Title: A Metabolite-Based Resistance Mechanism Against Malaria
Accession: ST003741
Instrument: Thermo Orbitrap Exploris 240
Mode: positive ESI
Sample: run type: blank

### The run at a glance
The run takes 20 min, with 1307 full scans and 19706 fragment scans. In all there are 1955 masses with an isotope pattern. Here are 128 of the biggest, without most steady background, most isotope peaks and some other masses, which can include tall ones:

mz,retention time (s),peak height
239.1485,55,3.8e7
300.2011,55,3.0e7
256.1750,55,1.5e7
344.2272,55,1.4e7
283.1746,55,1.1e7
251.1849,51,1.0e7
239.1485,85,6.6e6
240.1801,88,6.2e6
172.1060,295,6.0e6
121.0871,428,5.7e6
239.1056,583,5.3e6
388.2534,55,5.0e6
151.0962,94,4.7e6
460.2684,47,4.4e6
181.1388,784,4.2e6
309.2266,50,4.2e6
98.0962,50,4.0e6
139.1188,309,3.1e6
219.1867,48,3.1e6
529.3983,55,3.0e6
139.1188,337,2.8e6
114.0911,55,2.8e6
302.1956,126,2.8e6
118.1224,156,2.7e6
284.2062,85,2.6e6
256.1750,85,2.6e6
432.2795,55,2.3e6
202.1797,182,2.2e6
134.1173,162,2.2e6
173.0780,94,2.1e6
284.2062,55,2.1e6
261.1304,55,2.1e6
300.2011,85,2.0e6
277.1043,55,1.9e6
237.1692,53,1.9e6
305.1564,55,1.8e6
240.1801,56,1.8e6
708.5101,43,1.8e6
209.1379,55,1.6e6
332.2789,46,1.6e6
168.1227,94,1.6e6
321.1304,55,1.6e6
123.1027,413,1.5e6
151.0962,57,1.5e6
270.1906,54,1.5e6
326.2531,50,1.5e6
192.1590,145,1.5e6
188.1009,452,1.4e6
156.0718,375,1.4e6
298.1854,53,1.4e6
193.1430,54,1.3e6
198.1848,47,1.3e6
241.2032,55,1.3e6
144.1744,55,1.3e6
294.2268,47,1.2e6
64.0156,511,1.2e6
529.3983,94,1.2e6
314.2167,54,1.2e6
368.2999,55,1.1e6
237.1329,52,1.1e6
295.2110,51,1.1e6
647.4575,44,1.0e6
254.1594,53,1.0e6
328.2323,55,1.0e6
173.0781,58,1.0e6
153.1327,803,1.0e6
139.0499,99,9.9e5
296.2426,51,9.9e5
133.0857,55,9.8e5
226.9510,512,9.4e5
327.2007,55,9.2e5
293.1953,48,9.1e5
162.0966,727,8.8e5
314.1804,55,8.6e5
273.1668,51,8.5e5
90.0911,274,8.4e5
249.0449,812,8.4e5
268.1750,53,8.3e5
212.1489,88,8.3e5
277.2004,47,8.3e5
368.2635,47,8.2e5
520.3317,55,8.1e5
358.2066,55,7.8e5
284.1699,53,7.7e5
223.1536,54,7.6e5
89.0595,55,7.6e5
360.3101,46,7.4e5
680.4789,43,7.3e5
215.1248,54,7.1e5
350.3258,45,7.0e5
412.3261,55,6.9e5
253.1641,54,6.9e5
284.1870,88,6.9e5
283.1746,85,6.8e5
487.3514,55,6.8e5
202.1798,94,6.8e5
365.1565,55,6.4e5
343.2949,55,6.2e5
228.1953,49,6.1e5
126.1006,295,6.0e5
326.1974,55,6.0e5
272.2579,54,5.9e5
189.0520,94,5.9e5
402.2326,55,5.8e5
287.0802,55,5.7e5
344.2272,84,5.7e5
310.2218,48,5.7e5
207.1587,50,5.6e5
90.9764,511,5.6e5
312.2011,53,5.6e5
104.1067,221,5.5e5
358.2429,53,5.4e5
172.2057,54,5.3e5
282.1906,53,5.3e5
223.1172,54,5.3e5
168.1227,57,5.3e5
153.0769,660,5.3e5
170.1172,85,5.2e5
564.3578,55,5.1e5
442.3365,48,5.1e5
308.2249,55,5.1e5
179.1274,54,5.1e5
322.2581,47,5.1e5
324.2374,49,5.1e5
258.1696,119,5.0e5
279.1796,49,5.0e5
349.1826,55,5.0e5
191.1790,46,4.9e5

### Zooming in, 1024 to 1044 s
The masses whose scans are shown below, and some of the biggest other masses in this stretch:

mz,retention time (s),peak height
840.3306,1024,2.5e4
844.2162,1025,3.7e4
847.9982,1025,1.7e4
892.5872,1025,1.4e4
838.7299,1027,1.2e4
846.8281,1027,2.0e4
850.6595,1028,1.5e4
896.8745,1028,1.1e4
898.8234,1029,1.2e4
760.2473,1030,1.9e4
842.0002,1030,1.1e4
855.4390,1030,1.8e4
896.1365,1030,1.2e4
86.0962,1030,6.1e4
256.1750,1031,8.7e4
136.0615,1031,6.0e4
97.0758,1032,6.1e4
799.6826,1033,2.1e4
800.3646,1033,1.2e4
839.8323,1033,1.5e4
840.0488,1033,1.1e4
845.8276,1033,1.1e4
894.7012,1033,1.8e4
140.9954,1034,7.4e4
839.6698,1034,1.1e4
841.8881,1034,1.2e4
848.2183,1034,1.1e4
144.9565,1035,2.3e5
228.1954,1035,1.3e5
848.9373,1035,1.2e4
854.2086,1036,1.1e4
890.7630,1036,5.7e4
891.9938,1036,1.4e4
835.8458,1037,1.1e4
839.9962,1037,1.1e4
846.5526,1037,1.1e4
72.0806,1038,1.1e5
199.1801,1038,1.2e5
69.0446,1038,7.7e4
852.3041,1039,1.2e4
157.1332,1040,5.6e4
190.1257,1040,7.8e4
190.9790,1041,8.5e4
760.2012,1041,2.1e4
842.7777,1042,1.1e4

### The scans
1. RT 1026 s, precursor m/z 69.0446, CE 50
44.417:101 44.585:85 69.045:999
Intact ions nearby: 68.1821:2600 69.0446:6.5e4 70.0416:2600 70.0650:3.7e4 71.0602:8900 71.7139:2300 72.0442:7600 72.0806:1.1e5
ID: Best ion formula, uncertain: C3H5N2+. Possibly formed in the source.

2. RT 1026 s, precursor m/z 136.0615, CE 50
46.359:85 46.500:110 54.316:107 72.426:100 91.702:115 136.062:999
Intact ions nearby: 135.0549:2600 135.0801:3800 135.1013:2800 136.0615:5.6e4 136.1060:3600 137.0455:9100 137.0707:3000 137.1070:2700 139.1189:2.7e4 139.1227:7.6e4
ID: Best ion formula, uncertain: C5H6N5+. A better scan would help confirm this.

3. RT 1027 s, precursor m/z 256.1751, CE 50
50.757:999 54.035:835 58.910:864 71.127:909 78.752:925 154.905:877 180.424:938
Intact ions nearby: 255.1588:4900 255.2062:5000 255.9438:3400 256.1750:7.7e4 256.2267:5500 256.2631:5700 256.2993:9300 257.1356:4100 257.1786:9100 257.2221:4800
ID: Best ion formula, uncertain: C10H26NO6+. Another ion of the same compound would help confirm this. Much of the strong signal is not assigned to this ion.

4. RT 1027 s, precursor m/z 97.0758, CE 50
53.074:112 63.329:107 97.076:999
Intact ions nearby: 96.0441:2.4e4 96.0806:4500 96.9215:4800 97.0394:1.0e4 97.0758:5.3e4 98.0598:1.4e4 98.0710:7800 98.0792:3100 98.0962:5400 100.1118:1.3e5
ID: The ion is C5H9N2+. A better scan would help confirm this.

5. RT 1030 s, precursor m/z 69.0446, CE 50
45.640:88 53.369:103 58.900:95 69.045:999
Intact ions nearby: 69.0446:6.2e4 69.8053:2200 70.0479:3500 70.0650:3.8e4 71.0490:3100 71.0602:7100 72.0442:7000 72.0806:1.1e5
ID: The ion is C3H5N2+. Possibly formed in the source.

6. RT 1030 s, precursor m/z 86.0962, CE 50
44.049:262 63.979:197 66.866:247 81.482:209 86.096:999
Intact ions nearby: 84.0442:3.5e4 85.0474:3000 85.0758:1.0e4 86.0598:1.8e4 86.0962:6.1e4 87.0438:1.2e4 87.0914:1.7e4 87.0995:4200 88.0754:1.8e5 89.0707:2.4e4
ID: Best ion formula, uncertain: C5H12N+. A better scan would help confirm this.

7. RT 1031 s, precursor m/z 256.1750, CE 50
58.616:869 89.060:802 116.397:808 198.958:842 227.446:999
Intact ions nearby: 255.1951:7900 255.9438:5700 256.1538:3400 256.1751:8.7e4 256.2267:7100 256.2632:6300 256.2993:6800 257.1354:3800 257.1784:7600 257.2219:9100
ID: The ion is C10H26NO6+. Another ion of the same compound would help confirm this. Much of the strong signal is not assigned to this ion.

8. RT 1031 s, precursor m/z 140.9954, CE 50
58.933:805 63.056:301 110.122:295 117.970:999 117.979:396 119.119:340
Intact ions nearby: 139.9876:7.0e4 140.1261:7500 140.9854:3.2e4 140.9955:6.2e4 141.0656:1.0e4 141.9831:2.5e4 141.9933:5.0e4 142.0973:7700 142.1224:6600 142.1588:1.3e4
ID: Reads as inorganic or metal-containing ion. (p = 0.80) The spectrum may be mixed.

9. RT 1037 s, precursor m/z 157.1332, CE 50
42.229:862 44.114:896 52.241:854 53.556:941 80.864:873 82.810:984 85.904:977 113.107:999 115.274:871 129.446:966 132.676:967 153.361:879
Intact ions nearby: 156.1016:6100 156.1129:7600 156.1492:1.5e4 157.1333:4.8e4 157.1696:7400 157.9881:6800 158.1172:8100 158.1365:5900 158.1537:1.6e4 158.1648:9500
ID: The ion is C8H17N2O+. A better scan would help confirm this. Much of the strong signal is not assigned to this ion.

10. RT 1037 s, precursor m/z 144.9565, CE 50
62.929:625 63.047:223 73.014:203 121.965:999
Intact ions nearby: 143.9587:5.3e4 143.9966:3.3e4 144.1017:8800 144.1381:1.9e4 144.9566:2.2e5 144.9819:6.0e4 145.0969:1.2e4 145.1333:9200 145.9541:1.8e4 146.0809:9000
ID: Reads as inorganic or metal-containing ion. (p = 0.80)

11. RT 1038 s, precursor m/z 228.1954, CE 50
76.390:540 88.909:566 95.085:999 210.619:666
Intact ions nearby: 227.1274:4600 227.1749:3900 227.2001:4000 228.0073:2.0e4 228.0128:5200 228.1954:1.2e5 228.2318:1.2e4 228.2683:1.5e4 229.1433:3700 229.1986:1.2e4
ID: The ion is C13H26NO2+. A better scan would help confirm this.

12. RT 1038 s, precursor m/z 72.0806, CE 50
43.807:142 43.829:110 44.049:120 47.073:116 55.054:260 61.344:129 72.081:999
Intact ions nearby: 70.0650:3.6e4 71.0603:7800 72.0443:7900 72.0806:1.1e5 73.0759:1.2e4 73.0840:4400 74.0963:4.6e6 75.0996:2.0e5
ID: C4H10N+; most likely C4H9N as [M+H]+. No structure assigned.

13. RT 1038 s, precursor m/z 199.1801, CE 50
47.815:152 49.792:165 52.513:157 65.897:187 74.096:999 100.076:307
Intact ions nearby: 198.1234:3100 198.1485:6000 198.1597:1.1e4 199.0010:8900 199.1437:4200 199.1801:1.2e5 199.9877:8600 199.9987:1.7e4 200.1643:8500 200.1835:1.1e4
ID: C11H23N2O+; most likely C11H22N2O as [M+H]+. No structure assigned. (p = 0.89). Class: Organic carbonic acids and derivatives.
Assigned peaks: m/z 100.076 C5H10NO+ loss of C6H13N; m/z 74.096 C4H12N+
Possible structures for C11H22N2O [M+H]+ (probability): 3-cyclohexyl-1,1-diethylurea, CCN(CC)C(=O)NC1CCCCC1 0.34; other 0.66

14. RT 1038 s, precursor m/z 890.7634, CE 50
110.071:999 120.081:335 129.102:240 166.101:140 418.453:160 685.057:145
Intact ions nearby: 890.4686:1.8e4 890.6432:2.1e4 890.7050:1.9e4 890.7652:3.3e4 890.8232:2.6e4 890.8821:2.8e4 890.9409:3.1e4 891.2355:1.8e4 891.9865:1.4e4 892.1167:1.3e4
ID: No confident match or formula. The spectrum may be mixed.

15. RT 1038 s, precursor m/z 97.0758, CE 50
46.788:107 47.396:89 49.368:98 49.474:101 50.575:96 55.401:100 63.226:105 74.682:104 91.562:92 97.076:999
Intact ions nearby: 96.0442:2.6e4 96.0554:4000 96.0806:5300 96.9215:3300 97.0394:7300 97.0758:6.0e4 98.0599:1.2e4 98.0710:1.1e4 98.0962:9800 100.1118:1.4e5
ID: The ion is C5H9N2+. A better scan would help confirm this.

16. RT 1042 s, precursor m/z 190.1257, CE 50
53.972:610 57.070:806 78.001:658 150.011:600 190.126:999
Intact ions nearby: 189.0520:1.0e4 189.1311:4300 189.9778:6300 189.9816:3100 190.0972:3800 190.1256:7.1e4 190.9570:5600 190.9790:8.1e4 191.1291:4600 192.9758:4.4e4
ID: The ion is C9H20NOS+. (p = 0.96).
Assigned peaks: m/z 190.126 C9H20NOS+ (precursor); m/z 78.001 CH4NOS+; m/z 57.070 C4H9+

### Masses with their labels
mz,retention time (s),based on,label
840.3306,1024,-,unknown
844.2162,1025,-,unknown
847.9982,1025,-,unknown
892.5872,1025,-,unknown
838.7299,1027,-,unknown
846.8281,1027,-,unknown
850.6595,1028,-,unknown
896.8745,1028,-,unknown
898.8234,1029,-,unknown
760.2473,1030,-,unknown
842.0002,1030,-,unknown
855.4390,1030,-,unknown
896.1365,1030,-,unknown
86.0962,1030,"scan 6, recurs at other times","tentatively C5H12N+ (perhaps background, or a peak's tail)"
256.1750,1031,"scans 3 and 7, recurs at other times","tentatively C10H26NO6+ (the spectrum may be mixed) (perhaps background, or a peak's tail)"
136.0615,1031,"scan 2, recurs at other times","tentatively C5H6N5+ (perhaps background, or a peak's tail)"
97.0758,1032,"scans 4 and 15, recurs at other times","probably C5H9N2+ (perhaps background, or a peak's tail)"
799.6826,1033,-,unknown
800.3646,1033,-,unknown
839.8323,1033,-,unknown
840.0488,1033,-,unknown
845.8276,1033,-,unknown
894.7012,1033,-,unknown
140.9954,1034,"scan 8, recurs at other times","probably an inorganic or metal-containing ion (perhaps background, or a peak's tail)"
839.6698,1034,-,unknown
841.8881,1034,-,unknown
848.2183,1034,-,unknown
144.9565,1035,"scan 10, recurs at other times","probably an inorganic or metal-containing ion (perhaps background, or a peak's tail)"
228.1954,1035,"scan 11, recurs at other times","probably C13H26NO2+ (perhaps background, or a peak's tail)"
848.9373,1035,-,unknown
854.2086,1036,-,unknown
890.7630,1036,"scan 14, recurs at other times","unknown (perhaps background, or a peak's tail)"
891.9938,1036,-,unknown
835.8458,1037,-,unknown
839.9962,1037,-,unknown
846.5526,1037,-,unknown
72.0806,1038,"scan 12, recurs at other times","probably C4H9N [M+H]+ (perhaps background, or a peak's tail)"
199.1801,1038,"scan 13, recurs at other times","probably C11H22N2O [M+H]+ (perhaps background, or a peak's tail)"
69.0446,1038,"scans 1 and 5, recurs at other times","tentatively C3H5N2+ (perhaps background, or a peak's tail)"
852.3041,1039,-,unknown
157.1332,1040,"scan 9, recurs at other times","probably C8H17N2O+ (the spectrum may be mixed) (perhaps background, or a peak's tail)"
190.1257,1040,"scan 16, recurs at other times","C9H20NOS+ (perhaps background, or a peak's tail)"
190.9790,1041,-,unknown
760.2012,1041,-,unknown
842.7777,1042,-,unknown